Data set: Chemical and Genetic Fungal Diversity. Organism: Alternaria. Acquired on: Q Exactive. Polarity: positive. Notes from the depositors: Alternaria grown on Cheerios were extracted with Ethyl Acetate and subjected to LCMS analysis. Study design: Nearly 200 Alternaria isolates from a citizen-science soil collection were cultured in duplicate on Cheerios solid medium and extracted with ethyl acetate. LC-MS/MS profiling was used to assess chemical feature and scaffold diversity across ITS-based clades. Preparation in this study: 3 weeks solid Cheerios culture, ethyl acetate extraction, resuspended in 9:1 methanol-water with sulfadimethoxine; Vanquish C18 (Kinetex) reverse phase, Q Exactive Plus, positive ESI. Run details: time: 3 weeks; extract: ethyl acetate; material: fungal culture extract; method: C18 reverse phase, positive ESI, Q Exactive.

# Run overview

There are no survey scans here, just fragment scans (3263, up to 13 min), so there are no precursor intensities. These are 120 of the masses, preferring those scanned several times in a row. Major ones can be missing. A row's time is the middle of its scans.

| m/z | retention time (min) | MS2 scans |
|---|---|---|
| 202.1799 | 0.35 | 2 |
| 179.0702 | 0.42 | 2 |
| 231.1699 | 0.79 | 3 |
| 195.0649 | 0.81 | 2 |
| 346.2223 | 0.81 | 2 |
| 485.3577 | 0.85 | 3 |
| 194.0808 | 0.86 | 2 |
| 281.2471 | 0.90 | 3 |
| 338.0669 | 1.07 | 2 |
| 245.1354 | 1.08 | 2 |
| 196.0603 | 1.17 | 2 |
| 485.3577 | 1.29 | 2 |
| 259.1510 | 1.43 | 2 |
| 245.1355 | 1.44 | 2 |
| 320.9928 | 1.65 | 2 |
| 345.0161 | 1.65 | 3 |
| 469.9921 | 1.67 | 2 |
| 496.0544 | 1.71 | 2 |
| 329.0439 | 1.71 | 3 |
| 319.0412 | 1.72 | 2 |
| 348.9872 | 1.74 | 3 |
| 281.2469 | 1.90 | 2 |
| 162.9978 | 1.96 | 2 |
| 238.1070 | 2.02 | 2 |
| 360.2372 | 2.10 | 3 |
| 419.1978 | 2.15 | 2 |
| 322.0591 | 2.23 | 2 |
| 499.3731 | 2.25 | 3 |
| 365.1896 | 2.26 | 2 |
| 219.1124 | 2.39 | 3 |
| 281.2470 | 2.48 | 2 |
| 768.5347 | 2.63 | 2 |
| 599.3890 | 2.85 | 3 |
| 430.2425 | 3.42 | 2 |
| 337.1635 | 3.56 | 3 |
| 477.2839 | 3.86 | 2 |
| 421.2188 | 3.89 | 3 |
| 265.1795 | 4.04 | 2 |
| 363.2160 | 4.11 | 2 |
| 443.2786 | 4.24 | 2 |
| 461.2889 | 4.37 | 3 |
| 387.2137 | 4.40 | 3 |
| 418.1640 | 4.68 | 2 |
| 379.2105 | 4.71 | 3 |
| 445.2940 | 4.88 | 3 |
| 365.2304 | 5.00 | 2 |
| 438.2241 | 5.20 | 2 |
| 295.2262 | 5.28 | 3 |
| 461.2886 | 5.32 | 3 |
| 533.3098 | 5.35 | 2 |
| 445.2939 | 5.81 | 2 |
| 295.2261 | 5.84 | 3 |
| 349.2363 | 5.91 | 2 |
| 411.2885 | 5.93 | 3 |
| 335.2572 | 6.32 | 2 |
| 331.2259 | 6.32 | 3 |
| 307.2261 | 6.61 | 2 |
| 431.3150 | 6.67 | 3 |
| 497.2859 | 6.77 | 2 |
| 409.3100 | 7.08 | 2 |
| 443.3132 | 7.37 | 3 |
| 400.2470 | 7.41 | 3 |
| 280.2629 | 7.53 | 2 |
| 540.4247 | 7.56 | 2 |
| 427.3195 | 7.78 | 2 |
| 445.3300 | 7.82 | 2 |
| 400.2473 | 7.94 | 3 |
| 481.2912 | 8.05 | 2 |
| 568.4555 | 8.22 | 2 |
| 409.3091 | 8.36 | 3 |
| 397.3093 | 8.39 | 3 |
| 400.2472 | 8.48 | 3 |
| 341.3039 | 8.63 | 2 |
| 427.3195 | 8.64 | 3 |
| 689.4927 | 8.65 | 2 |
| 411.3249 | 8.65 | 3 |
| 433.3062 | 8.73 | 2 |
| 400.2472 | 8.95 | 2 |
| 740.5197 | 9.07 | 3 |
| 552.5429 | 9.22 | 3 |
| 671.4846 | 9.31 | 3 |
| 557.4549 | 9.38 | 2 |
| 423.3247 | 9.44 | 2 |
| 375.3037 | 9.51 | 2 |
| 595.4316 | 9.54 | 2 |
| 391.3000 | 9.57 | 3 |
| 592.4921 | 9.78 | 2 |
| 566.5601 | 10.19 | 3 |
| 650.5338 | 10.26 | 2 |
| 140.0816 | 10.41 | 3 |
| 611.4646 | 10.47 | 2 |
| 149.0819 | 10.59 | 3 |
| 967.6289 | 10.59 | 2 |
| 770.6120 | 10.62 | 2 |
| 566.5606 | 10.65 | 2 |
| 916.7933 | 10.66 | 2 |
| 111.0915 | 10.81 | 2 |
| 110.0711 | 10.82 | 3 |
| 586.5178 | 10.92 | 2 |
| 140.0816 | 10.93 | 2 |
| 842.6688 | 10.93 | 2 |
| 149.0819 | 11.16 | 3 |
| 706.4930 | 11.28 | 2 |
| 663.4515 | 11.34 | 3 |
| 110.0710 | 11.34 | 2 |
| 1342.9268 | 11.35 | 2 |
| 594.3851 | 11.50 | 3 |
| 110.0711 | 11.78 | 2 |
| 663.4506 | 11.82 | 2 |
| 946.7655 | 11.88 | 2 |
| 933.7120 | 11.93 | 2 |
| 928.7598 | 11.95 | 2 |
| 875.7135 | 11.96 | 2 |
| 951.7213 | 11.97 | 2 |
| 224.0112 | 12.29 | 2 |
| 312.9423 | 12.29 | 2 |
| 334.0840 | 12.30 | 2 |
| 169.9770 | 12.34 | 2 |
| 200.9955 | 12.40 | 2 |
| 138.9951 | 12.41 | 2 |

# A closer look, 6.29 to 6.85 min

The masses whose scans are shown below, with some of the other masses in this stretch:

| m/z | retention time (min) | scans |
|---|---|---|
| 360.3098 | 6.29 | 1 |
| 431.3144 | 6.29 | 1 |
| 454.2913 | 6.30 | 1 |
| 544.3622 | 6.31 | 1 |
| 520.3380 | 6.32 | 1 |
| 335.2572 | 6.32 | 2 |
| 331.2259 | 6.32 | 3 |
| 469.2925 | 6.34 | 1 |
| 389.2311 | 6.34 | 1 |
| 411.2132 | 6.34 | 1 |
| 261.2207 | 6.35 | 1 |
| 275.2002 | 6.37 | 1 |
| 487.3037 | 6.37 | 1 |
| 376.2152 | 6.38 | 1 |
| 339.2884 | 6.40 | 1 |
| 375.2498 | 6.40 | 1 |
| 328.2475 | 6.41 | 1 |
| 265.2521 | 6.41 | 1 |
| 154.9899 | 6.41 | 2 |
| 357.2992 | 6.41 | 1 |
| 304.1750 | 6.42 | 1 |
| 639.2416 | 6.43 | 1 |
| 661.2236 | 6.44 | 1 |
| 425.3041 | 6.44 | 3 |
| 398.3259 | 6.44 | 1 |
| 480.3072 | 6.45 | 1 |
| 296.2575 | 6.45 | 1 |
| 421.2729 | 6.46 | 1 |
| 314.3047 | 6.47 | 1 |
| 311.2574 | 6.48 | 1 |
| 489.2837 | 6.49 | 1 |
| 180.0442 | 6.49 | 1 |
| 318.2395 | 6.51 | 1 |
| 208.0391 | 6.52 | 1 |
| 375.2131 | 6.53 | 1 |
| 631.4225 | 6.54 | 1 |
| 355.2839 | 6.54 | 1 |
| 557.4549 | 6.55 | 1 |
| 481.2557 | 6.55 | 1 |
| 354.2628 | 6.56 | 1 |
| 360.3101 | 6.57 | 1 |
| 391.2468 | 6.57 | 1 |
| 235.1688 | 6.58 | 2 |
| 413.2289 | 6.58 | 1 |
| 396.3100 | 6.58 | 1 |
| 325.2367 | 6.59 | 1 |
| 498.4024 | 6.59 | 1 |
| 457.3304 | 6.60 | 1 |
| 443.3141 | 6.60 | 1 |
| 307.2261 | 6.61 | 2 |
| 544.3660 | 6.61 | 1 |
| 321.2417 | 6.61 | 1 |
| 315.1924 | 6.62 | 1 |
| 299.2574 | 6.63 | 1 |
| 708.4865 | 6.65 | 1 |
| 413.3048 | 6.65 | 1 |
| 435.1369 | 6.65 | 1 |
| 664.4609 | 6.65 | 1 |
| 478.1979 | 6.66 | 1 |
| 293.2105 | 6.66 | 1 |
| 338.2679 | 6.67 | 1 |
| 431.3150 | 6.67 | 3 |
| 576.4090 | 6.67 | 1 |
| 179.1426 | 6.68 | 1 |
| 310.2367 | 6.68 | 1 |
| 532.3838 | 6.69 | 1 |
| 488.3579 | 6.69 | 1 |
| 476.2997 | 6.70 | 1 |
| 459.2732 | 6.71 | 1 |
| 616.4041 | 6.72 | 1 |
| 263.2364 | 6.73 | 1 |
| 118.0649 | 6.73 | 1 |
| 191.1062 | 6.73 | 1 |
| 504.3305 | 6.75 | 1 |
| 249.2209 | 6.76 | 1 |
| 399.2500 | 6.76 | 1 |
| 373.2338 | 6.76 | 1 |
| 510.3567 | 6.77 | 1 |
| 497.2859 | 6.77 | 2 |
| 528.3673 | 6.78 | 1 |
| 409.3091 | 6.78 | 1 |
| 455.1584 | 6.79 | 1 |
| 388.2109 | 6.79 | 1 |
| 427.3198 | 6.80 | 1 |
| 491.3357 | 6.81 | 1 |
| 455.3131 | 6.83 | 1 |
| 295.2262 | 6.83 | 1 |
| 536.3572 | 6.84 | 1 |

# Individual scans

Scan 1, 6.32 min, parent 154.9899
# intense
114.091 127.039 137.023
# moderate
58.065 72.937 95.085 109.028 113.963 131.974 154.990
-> Likely iron adduct ion: FeC4H7N2O+. This scan alone may not settle the call. (p = 0.91)

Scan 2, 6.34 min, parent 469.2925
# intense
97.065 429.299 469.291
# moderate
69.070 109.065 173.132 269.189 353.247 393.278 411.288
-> Ranked ion formulas (unconfirmed): C29H41O5+ 0.74. If C29H41O5+: fragment formulas: 411.288 C27H39O3+, 393.278 C27H37O2+, 353.247 C24H33O2+, 269.189 C19H25O+, 173.132 C13H17+, 109.065 C7H9O+, 97.065 C6H9O+, 69.070 C5H9+.

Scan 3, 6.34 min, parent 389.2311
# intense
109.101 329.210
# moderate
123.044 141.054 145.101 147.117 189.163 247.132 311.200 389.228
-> Likely formula C23H32O5 ([M+H]+, ion C23H33O5+). (p = 0.89). Class: Prenol lipids.
Peaks:
  109.101 C8H13+
  123.044 C7H7O2+
  141.054 C7H9O3+
  145.101 C11H13+
  147.117 C11H15+
  189.163 C14H21+
  247.132 C15H19O3+
  311.200 C21H27O2+ loss of C2H6O3
  329.210 C21H29O3+ loss of C2H4O2
  389.228 C23H33O5+ (precursor)
Candidates for C23H32O5 [M+H]+, with the chance of each:
  Tricycloalternarene b, CC(=O)OCC(C)=CCCC(C)C1=CCC2(C)OC3=C(CC12)C(=O)C(O)CC3, p=0.11
  CC(=O)OC(C)(C)C=CCC(C)C1=CCC2(C)OC3=C(CC12)C(=O)C(O)CC3 (in silico), p=0.04
  CC(=O)OCC(C)=CCCC(C)C1=CCC2(C)OC3=C(CC12)C(=O)CCC3O (in silico), p=0.04
  something else, p=0.81

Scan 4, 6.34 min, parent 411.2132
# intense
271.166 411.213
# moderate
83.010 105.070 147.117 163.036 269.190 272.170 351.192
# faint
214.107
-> Comes out with scan 3, and the two masses fit one molecule, C23H32O5, as [M+H]+ there and [M+Na]+ here. That would make the ion C23H32NaO5+.
Peaks:
  83.010 C2H4NaO2+
  105.070 C8H9+
  147.117 C11H15+
  163.036 C7H8NaO3+
  269.190 C19H25O+
  271.166 C16H24NaO2+
  351.192 C21H28NaO3+ loss of C2H4O2
  411.213 C23H32NaO5+ (precursor)
Candidates for C23H32O5 [M+Na]+, with the chance of each:
  Tricycloalternarene b, CC(=O)OCC(C)=CCCC(C)C1=CCC2(C)OC3=C(CC12)C(=O)C(O)CC3, p=0.11
  something else, p=0.89

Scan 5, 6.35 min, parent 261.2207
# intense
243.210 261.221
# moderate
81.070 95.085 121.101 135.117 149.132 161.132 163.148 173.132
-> Composition C18H29O+; not identified further. (p = 1.00).
Peaks:
  81.070 C6H9+
  95.085 C7H11+
  135.117 C10H15+
  149.132 C11H17+
  161.132 C12H17+
  163.148 C12H19+ loss of C6H10O
  173.132 C13H17+ loss of C5H12O
  243.210 C18H27+ loss of H2O
  261.221 C18H29O+ (precursor)

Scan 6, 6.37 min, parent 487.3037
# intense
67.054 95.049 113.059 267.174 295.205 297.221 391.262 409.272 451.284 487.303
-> Composition C29H43O6+; not identified further. (p = 0.99).
Peaks:
  67.054 C5H7+
  95.049 C6H7O+
  113.059 C6H9O2+
  267.174 C19H23O+
  295.205 C21H27O+
  297.221 C21H29O+
  391.262 C27H35O2+
  409.272 C27H37O3+ loss of C2H6O3
  451.284 C29H39O4+ loss of 2 H2O
  487.303 C29H43O6+ (precursor)
Candidates for C29H42O6 [M+H]+, with the chance of each:
  CC(=O)OCC1(C)CCC2(OC3CC4C5CCC6=CC(=O)CCC6(C)C5CCC4(C)C3(O)C2C)O1 (in silico), p=0.07
  CC(=O)OCC1(C)CCC2(OC3CC4C5CCC6CC(=O)CCC6(C)C5CC(=O)C4(C)C3C2C)O1, p=0.06
  something else, p=0.87

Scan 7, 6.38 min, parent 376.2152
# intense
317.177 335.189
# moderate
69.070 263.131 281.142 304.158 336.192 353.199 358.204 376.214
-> Ranked ion formulas (unconfirmed): C18H34NO5S+ 0.14. Fragments with one fitting formula: 69.070 C5H9+.

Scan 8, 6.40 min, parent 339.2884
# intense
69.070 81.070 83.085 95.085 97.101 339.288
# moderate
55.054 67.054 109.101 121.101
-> Composition C21H39O3+; not identified further. (p = 1.00).
Peaks:
  55.054 C4H7+
  67.054 C5H7+
  69.070 C5H9+
  81.070 C6H9+
  83.085 C6H11+
  95.085 C7H11+
  97.101 C7H13+
  109.101 C8H13+
  339.288 C21H39O3+ (precursor)

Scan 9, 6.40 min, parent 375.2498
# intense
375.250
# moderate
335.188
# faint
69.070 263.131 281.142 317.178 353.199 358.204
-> Best ion formula, uncertain: C21H36NaO4+. This ion alone may not settle the call.

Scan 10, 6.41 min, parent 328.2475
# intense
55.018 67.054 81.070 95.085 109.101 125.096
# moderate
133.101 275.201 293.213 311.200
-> Likely formula C18H30O4 ([M+NH4]+, ion C18H34NO4+). (p = 0.95).
Peaks:
  55.018 C3H3O+
  67.054 C5H7+
  81.070 C6H9+
  95.085 C7H11+
  109.101 C8H13+
  125.096 C8H13O+
  133.101 C10H13+
  275.201 C18H27O2+ loss of 2 H2O + NH3

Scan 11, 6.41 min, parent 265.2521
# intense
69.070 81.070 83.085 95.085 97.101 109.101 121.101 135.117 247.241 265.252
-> Composition C18H33O+; not identified further. (p = 1.00). Class: Fatty Acyls.
Peaks:
  69.070 C5H9+
  81.070 C6H9+
  83.085 C6H11+
  95.085 C7H11+
  97.101 C7H13+
  109.101 C8H13+
  135.117 C10H15+
  247.241 C18H31+ loss of H2O
  265.252 C18H33O+ (precursor)

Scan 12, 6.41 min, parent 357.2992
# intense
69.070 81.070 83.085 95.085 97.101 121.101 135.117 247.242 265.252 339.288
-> Composition C21H41O4+; not identified further. (p = 1.00). Class: Glycerolipids.
Peaks:
  69.070 C5H9+
  81.070 C6H9+
  83.085 C6H11+
  95.085 C7H11+
  97.101 C7H13+
  135.117 C10H15+
  247.242 C18H31+
  265.252 C18H33O+ loss of C3H8O3
  339.288 C21H39O3+ loss of H2O

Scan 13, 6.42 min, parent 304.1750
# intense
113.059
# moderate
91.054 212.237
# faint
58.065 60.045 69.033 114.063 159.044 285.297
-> [M+NH4]+ of C14H22O6; a weak lead is C=C(C)C(=O)OCCOCCOCCOC(=O)C(=C)C or something close to it. (p = 0.52).
Peaks:
  91.054 C7H7+
  113.059 C6H9O2+
Candidates for C14H22O6 [M+NH4]+, with the chance of each:
  C=C(C)C(=O)OCCOCCOCCOC(=O)C(=C)C, p=0.44
  something else, p=0.56

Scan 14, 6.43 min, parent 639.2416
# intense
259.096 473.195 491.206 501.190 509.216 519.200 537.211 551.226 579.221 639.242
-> [M+H]+ of C34H38O12; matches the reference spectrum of CC(=O)OC1(C)C(=O)C2=COC3(C=C2C(=C2C(=O)C(C)(OC(C)=O)C(=O)C4=COC5(CCCC(C)O5)CC42)C1=O)CCCC(C)O3.
Peaks:
  259.096 C15H15O4+
  473.195 C29H29O6+
  491.206 C29H31O7+
  501.190 C30H29O7+
  509.216 C29H33O8+
  519.200 C30H31O8+
  537.211 C30H33O9+
  551.226 C31H35O9+ loss of C3H4O3
  579.221 C32H35O10+ loss of C2H4O2
  639.242 C34H39O12+ (precursor)

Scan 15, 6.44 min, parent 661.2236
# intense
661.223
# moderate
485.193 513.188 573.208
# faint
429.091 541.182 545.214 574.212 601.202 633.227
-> Comes out with scan 14, and the two masses fit one molecule, C34H38O12, as [M+H]+ there and [M+Na]+ here. [M+Na]+ of C34H38O12; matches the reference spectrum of CC(=O)OC1(C)C(=O)C2=COC3(C=C2C(=C2C(=O)C(C)(OC(C)=O)C(=O)C4=COC5(CCCC(C)O5)CC42)C1=O)CCCC(C)O3.
Peaks:
  485.193 C28H30NaO6+
  513.188 C29H30NaO7+
  541.182 C30H30NaO8+
  545.214 C30H34NaO8+
  573.208 C31H34NaO9+ loss of C3H4O3
  601.202 C32H34NaO10+ loss of C2H4O2
  633.227 C33H38NaO11+ loss of CO
  661.223 C34H38NaO12+ (precursor)

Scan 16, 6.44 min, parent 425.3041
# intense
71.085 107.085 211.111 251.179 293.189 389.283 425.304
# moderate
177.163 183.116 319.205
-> Best ion formula, uncertain: C28H41O3+. This scan alone may not settle the call. (p = 0.75).
Peaks:
  71.085 C5H11+
  107.085 C8H11+
  177.163 C13H21+
  183.116 C14H15+
  211.111 C15H15O+
  251.179 C19H23+
  293.189 C21H25O+
  389.283 C28H37O+ loss of 2 H2O
  425.304 C28H41O3+ (precursor)

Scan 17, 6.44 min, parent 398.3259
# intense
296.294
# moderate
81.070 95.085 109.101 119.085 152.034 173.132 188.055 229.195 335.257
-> Ranked ion formulas (unconfirmed): C23H44NO4+ 0.77. The first would be C23H43NO4 as [M+H]+. If C23H44NO4+: fragments: 335.257 C21H35O3+, 296.294 C19H38NO+, 173.132 C13H17+, 119.085 C9H11+, 109.101 C8H13+, 95.085 C7H11+, 81.070 C6H9+.

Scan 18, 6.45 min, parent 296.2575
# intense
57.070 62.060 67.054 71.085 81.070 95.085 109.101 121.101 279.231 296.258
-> Fragments are those of a N-acylethanolamine. Mass fits NAE 16:2, C18H33NO2, as [M+H]+.
Peaks:
  57.070 C4H9+
  62.060 C2H8NO+
  67.054 C5H7+
  71.085 C5H11+
  81.070 C6H9+
  95.085 C7H11+
  109.101 C8H13+
  279.231 C18H31O2+ loss of NH3
  296.258 C18H34NO2+ (precursor)

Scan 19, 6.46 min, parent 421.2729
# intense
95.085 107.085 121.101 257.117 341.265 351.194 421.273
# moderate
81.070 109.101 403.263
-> Composition C28H37O3+; not identified further. This scan alone may not settle the call. (p = 0.97).
Peaks:
  81.070 C6H9+
  95.085 C7H11+
  107.085 C8H11+
  109.101 C8H13+
  257.117 C16H17O3+
  351.194 C23H27O3+ loss of C5H10
  403.263 C28H35O2+ loss of H2O
  421.273 C28H37O3+ (precursor)

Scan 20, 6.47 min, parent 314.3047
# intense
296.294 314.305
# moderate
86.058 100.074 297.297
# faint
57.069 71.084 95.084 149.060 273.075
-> Composition C19H40NO2+; not identified further. This scan alone may not settle the call. (p = 0.98).
Peaks:
  296.294 C19H38NO+ loss of H2O
  314.305 C19H40NO2+ (precursor)

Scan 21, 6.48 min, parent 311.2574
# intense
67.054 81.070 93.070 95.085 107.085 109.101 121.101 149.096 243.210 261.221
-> Composition C19H35O3+; not identified further. (p = 1.00).
Peaks:
  67.054 C5H7+
  81.070 C6H9+
  93.070 C7H9+
  95.085 C7H11+
  107.085 C8H11+
  109.101 C8H13+
  149.096 C10H13O+
  243.210 C18H27+
  261.221 C18H29O+

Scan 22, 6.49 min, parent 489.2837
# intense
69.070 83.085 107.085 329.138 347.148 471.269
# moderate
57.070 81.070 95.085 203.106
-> Composition C28H41O7+; not identified further. (p = 0.92).
Peaks:
  57.070 C4H9+
  69.070 C5H9+
  81.070 C6H9+
  83.085 C6H11+
  95.085 C7H11+
  107.085 C8H11+
  203.106 C13H15O2+
  329.138 C19H21O5+
  347.148 C19H23O6+

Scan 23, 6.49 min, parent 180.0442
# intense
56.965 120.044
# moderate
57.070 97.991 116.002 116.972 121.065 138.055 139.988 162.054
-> Fragments with one fitting formula: 57.070 C4H9+.

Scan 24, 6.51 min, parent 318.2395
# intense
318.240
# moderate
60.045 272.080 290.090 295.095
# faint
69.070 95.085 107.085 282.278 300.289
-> Elutes with scan 18, and together they fit one molecule, C18H33NO2, as [M+H]+ there and [M+Na]+ here. The ion is then C18H33NNaO2+.

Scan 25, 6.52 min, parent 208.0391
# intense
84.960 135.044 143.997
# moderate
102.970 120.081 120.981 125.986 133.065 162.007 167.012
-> Likely calcium adduct ion: CaC7H10N3O2+. This scan alone may not settle the call. (p = 0.79)

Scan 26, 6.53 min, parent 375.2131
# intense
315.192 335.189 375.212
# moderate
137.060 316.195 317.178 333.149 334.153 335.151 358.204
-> Likely formula C20H32O5 ([M+Na]+, ion C20H32NaO5+).

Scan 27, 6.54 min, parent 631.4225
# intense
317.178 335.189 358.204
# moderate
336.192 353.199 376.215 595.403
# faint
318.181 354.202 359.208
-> Best ion formula, uncertain: C33H60NO10+. The selected precursor is its M+1 isotope peak.

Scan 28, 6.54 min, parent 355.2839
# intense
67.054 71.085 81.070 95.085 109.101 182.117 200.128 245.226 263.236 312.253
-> Composition C21H39O4+; not identified further. (p = 1.00).
Peaks:
  67.054 C5H7+
  71.085 C5H11+
  81.070 C6H9+
  95.085 C7H11+
  109.101 C8H13+
  245.226 C18H29+
  263.236 C18H31O+ loss of C3H8O3

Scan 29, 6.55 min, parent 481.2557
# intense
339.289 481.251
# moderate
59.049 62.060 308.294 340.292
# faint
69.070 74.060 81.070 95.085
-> Fragments with one fitting formula: 95.085 C7H11+, 81.070 C6H9+, 74.060 C3H8NO+, 69.070 C5H9+, 62.060 C2H8NO+, 59.049 C3H7O+.

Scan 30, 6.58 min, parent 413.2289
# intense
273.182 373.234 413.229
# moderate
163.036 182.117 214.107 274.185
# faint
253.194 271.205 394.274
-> Likely formula C23H34O5 ([M+Na]+, ion C23H34NaO5+). (p = 0.89).
Peaks:
  163.036 C7H8NaO3+
  253.194 C19H25+
  271.205 C19H27O+
  273.182 C16H26NaO2+
  413.229 C23H34NaO5+ (precursor)
Candidates for C23H34O5 [M+Na]+, with the chance of each:
  Tricycloalternarene D, CC(=O)COC(C)CCCC(C)C1=CCC2(C)OC3=C(CC12)C(=O)C(O)CC3, p=0.42
  CC(=O)OCC(C)CCCC(C)C1=CCC2(C)OC3=C(CC12)C(=O)C(O)CC3, p=0.10
  something else, p=0.48

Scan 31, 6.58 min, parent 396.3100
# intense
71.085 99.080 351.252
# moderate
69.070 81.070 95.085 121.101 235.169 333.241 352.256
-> Composition C23H42NO4+; not identified further. (p = 1.00).
Peaks:
  69.070 C5H9+
  71.085 C5H11+
  81.070 C6H9+
  95.085 C7H11+
  99.080 C6H11O+
  235.169 C15H23O2+
  333.241 C21H33O3+
  351.252 C21H35O4+ loss of C2H7N

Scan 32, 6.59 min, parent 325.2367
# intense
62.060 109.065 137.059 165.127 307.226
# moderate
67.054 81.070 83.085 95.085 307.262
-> Likely formula C19H32O4 ([M+H]+, ion C19H33O4+). (p = 0.93).
Peaks:
  67.054 C5H7+
  81.070 C6H9+
  83.085 C6H11+
  95.085 C7H11+
  109.065 C7H9O+
  137.059 C8H9O2+
  165.127 C11H17O+
  307.226 C19H31O3+ loss of H2O

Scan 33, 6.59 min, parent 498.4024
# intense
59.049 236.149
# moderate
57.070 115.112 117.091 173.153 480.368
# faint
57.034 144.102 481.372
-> Fragments with one fitting formula: 173.153 C10H21O2+, 117.091 C6H13O2+, 115.112 C7H15O+, 59.049 C3H7O+, 57.070 C4H9+.

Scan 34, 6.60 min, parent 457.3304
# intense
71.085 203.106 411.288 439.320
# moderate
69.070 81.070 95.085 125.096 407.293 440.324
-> Composition C29H45O4+; not identified further. (p = 0.99).
Peaks:
  69.070 C5H9+
  71.085 C5H11+
  81.070 C6H9+
  95.085 C7H11+
  125.096 C8H13O+
  203.106 C13H15O2+
  407.293 C28H39O2+
  411.288 C27H39O3+ loss of C2H6O
  439.320 C29H43O3+ loss of H2O

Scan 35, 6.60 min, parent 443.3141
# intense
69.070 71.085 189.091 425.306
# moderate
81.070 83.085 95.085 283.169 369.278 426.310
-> Likely formula C28H42O4 ([M+H]+, ion C28H43O4+). (p = 0.84).
Peaks:
  69.070 C5H9+
  71.085 C5H11+
  81.070 C6H9+
  83.085 C6H11+
  95.085 C7H11+
  189.091 C12H13O2+
  283.169 C19H23O2+
  369.278 C25H37O2+ loss of C3H6O2
Candidates for C28H42O4 [M+H]+, with the chance of each:
  CC(C)C(C)C1OC1C(C)C1CCC2C34C=CC5(CC(O)CCC5(C)C3=CCC12C)OO4, p=0.12
  CC(C)C(C)C(O)C(O)C(C)C1CCC2C3=CC(=O)C4=CC(=O)CCC4(C)C3CCC21C (in silico), p=0.09
  CC(C)C(C)C(O)C(O)C(C)C1CCC2C3=C(CCC21C)C1(C)CCC(=O)CC1=CC3=O (in silico), p=0.03
  something else, p=0.76

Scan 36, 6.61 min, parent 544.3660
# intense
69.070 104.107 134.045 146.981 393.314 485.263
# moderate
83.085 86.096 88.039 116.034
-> Fragments with one fitting formula: 116.034 C4H6NO3+, 104.107 C5H14NO+, 88.039 C3H6NO2+, 86.096 C5H12N+, 83.085 C6H11+, 69.070 C5H9+.

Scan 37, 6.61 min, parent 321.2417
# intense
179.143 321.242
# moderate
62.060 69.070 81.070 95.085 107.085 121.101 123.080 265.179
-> A weak lead: FA 20:4;O, C20H32O3, [M+H]+. (p = 0.51).
Peaks:
  69.070 C5H9+
  81.070 C6H9+
  95.085 C7H11+
  107.085 C8H11+
  123.080 C8H11O+
  179.143 C12H19O+
  265.179 C16H25O3+ loss of C4H8
  321.242 C20H33O3+ (precursor)

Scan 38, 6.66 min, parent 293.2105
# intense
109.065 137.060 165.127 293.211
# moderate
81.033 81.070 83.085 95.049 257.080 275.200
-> Composition C18H29O3+; not identified further. (p = 0.99).
Peaks:
  81.033 C5H5O+
  81.070 C6H9+
  83.085 C6H11+
  95.049 C6H7O+
  109.065 C7H9O+
  137.060 C8H9O2+
  165.127 C11H17O+
  275.200 C18H27O2+ loss of H2O
  293.211 C18H29O3+ (precursor)

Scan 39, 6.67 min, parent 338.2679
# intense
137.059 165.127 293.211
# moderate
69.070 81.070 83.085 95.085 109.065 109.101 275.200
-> Appears at about the same time as scan 37, and the two masses fit one molecule, C20H32O3, as [M+H]+ there and [M+NH4]+ here. So this ion is probably C20H36NO3+.
Peaks:
  69.070 C5H9+
  81.070 C6H9+
  83.085 C6H11+
  95.085 C7H11+
  109.065 C7H9O+
  109.101 C8H13+
  137.059 C8H9O2+
  165.127 C11H17O+
  275.200 C18H27O2+
  293.211 C18H29O3+ loss of C2H7N

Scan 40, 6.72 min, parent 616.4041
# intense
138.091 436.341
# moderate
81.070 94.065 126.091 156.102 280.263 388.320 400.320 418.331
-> Composition C32H58NO10+; not identified further. (p = 0.92).
Peaks:
  81.070 C6H9+
  94.065 C6H8N+
  126.091 C7H12NO+
  138.091 C8H12NO+
  156.102 C8H14NO2+
  280.263 C18H34NO+
  388.320 C25H42NO2+
  418.331 C26H44NO3+
  436.341 C26H46NO4+

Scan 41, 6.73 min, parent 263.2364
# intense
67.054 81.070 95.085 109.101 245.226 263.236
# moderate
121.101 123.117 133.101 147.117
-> Composition C18H31O+; not identified further. (p = 1.00).
Peaks:
  67.054 C5H7+
  81.070 C6H9+
  95.085 C7H11+
  109.101 C8H13+
  123.117 C9H15+
  133.101 C10H13+
  147.117 C11H15+
  245.226 C18H29+ loss of H2O
  263.236 C18H31O+ (precursor)

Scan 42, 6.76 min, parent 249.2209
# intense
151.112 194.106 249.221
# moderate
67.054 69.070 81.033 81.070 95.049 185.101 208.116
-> Composition C17H29O+; not identified further. (p = 1.00).
Peaks:
  67.054 C5H7+
  69.070 C5H9+
  81.033 C5H5O+
  81.070 C6H9+
  95.049 C6H7O+
  151.112 C10H15O+ loss of C7H14
  249.221 C17H29O+ (precursor)

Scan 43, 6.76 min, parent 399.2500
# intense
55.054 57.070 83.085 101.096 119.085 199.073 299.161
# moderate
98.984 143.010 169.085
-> [M+H]+ of C18H39O7P: Tri(butoxyethyl)phosphate, CCCCOCCOP(=O)(OCCOCCCC)OCCOCCCC. (p = 0.91).
Peaks:
  55.054 C4H7+
  57.070 C4H9+ (piece *CCCC)
  83.085 C6H11+
  98.984 H4O4P+
  101.096 C6H13O+ (piece *CCOCCCC)
  119.085 C9H11+
  143.010 C2H8O5P+
  169.085 C9H13O3+
  199.073 C6H16O5P+
  299.161 C12H28O6P+ (piece *OP(=O)(OCCOCCCC)OCCOCCCC)
Candidates for C18H39O7P [M+H]+, with the chance of each:
  Tri(butoxyethyl)phosphate, CCCCOCCOP(=O)(OCCOCCCC)OCCOCCCC, p=0.91
  something else, p=0.09

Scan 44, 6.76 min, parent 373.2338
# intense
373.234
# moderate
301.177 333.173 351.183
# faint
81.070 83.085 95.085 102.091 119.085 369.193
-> Best ion formula, uncertain: C21H34NaO4+. This ion alone may not settle the call.

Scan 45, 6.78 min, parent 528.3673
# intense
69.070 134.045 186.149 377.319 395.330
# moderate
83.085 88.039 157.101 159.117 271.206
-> Best ion formula, uncertain: C32H50NO5+. This ion alone may not settle the call. (p = 0.84).
Peaks:
  69.070 C5H9+
  83.085 C6H11+
  88.039 C3H6NO2+
  134.045 C4H8NO4+
  157.101 C12H13+
  159.117 C12H15+
  186.149 C10H20NO2+
  271.206 C19H27O+
  377.319 C28H41+
  395.330 C28H43O+

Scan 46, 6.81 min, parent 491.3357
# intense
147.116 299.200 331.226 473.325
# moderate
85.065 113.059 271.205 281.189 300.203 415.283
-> Composition C29H47O6+; not identified further. (p = 0.94).
Peaks:
  85.065 C5H9O+
  113.059 C6H9O2+
  147.116 C11H15+
  271.205 C19H27O+
  299.200 C20H27O2+
  331.226 C21H31O3+
  415.283 C26H39O4+ loss of C3H8O2
  473.325 C29H45O5+ loss of H2O

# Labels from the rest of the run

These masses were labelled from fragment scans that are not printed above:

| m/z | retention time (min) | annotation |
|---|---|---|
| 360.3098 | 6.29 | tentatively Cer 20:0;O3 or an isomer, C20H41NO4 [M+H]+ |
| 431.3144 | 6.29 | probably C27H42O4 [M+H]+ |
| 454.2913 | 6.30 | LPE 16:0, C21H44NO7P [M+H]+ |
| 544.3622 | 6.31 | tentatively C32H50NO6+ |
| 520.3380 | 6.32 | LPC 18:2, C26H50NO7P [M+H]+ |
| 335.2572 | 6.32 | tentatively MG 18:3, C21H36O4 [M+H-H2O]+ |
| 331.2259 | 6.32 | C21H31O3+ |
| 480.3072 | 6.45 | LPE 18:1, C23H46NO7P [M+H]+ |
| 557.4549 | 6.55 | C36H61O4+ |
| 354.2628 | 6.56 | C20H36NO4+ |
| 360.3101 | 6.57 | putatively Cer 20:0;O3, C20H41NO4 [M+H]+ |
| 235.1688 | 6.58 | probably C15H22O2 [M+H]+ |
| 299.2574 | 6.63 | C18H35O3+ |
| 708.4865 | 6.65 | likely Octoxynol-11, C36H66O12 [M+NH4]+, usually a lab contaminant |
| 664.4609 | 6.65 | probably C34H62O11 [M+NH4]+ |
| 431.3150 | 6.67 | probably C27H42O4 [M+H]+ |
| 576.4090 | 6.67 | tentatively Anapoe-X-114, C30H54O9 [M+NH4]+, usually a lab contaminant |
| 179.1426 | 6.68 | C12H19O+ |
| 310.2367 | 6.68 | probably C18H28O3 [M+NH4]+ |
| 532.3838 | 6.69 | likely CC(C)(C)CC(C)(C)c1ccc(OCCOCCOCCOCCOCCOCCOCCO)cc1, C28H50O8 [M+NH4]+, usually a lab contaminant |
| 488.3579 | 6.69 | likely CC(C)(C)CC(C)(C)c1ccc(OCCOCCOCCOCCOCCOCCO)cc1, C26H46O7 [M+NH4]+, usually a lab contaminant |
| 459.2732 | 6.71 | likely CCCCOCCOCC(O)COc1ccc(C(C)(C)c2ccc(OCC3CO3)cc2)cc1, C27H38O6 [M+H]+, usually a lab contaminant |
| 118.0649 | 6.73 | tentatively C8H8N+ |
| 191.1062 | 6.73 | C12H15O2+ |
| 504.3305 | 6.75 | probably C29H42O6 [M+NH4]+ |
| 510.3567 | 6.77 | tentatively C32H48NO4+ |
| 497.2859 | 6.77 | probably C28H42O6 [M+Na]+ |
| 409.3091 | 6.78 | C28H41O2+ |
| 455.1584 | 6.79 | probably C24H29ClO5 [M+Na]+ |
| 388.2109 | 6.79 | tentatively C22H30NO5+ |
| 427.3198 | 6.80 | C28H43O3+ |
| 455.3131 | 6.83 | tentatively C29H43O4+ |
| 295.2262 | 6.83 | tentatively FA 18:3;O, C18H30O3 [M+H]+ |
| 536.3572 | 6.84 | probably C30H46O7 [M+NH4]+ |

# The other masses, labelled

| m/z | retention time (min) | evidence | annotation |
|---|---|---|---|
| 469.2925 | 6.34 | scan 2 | unlabelled |
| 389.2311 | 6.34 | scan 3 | probably C23H32O5 [M+H]+ |
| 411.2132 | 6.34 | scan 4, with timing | probably [M+Na]+ of the molecule that gives 389.2311 (C23H32O5) |
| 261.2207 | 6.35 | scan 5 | C18H29O+ |
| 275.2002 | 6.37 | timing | probably [M+H-2H2O]+ of the molecule that gives 328.2475 (C18H30O4) |
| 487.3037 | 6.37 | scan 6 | C29H43O6+ |
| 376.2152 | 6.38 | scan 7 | unlabelled |
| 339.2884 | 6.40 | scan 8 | C21H39O3+ |
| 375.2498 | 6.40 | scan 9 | tentatively C21H36NaO4+ |
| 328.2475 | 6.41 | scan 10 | probably C18H30O4 [M+NH4]+ |
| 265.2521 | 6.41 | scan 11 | C18H33O+ |
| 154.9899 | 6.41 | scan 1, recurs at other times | probably an iron adduct ion (perhaps background, or a peak's tail) |
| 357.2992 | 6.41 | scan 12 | C21H41O4+ |
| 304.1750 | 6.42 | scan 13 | tentatively C=C(C)C(=O)OCCOCCOCCOC(=O)C(=C)C or an isomer, C14H22O6 [M+NH4]+, usually a lab contaminant |
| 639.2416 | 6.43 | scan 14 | putatively CC(=O)OC1(C)C(=O)C2=COC3(C=C2C(=C2C(=O)C(C)(OC(C)=O)C(=O)C4=COC5(CCCC(C)O5)CC42)C1=O)CCCC(C)O3, C34H38O12 [M+H]+ |
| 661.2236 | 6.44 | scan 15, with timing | probably [M+Na]+ of the molecule that gives 639.2416 (C34H38O12) |
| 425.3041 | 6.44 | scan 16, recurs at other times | tentatively C28H41O3+ (perhaps background, or a peak's tail) |
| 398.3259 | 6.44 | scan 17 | unlabelled |
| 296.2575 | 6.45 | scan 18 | NAE 16:2, C18H33NO2 [M+H]+ |
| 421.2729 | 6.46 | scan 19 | probably C28H37O3+ |
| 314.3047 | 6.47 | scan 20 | probably C19H40NO2+ |
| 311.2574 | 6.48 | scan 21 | C19H35O3+ |
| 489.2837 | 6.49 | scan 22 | C28H41O7+ |
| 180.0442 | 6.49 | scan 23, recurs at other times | unlabelled (perhaps background, or a peak's tail) |
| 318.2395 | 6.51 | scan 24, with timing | probably [M+Na]+ of the molecule that gives 296.2575 (NAE 16:2) |
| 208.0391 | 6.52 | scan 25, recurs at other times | probably a calcium adduct ion (perhaps background, or a peak's tail) |
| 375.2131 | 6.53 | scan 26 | probably C20H32O5 [M+Na]+ |
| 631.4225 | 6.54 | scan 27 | perhaps an isotope peak of C33H60NO10+ |
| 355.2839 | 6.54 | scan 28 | C21H39O4+ |
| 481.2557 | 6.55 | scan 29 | unlabelled |
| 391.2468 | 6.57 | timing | probably [M+H]+ of the molecule that gives 413.2289 (C23H34O5) |
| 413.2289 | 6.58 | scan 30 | probably C23H34O5 [M+Na]+ |
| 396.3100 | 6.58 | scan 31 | C23H42NO4+ |
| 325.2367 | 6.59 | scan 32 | probably C19H32O4 [M+H]+ |
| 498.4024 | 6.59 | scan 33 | unlabelled |
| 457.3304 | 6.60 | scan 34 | C29H45O4+ |
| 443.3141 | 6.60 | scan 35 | probably C28H42O4 [M+H]+ |
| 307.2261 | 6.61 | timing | probably [M+H-H2O]+ of the molecule that gives 325.2367 (C19H32O4) |
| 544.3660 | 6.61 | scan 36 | unlabelled |
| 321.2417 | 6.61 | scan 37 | tentatively FA 20:4;O, C20H32O3 [M+H]+ |
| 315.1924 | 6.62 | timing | probably [M+Na]+ of the molecule that gives 310.2367 (C18H28O3) |
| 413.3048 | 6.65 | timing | probably [M+H-H2O]+ of the molecule that gives 431.3150 (C27H42O4) |
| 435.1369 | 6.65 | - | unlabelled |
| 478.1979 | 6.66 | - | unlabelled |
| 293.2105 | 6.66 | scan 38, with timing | probably [M+H]+ of the molecule that gives 310.2367 (C18H28O3) |
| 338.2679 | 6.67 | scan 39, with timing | probably [M+NH4]+ of the molecule that gives 321.2417 (tentatively FA 20:4;O) |
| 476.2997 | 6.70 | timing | probably [M+NH4]+ of the molecule that gives 459.2732 (C27H38O6), usually a lab contaminant |
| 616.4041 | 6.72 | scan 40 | C32H58NO10+ |
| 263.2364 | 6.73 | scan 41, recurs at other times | C18H31O+ (perhaps background, or a peak's tail) |
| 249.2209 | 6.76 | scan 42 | C17H29O+ |
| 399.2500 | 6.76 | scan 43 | Tri(butoxyethyl)phosphate, C18H39O7P [M+H]+, usually a lab contaminant |
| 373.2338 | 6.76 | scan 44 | tentatively C21H34NaO4+ |
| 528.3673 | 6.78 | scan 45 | tentatively C32H50NO5+ |
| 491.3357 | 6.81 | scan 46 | C29H47O6+ |

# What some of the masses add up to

- At 6.34 min, 2 masses probably come from one molecule, C23H32O5: 389.2311 [M+H]+ and 411.2132 [M+Na]+.
- At 6.41 min, 2 masses probably come from one molecule, C18H30O4: 328.2475 [M+NH4]+ and 275.2002 [M+H-2H2O]+.
- At 6.43 min, 2 masses probably come from one molecule, putatively CC(=O)OC1(C)C(=O)C2=COC3(C=C2C(=C2C(=O)C(C)(OC(C)=O)C(=O)C4=COC5(CCCC(C)O5)CC42)C1=O)CCCC(C)O3 (C34H38O12): 639.2416 [M+H]+ and 661.2236 [M+Na]+.
- At 6.45 min, 2 masses probably come from one molecule, NAE 16:2 (C18H33NO2): 296.2575 [M+H]+ and 318.2395 [M+Na]+.
- At 6.58 min, 2 masses probably come from one molecule, C23H34O5: 413.2289 [M+Na]+ and 391.2468 [M+H]+.
- At 6.59 min, 2 masses probably come from one molecule, C19H32O4: 325.2367 [M+H]+ and 307.2261 [M+H-H2O]+.
- At 6.61 min, 2 masses probably come from one molecule, tentatively FA 20:4;O (C20H32O3): 321.2417 [M+H]+ and 338.2679 [M+NH4]+.
- At 6.67 min, 2 masses probably come from one molecule, C27H42O4: 431.3150 [M+H]+ and 413.3048 [M+H-H2O]+.
- At 6.68 min, 3 masses probably come from one molecule, C18H28O3: 310.2367 [M+NH4]+, 293.2105 [M+H]+ and 315.1924 [M+Na]+.
- At 6.71 min, 2 masses probably come from one molecule, likely CCCCOCCOCC(O)COc1ccc(C(C)(C)c2ccc(OCC3CO3)cc2)cc1 (C27H38O6), usually a lab contaminant: 459.2732 [M+H]+ and 476.2997 [M+NH4]+.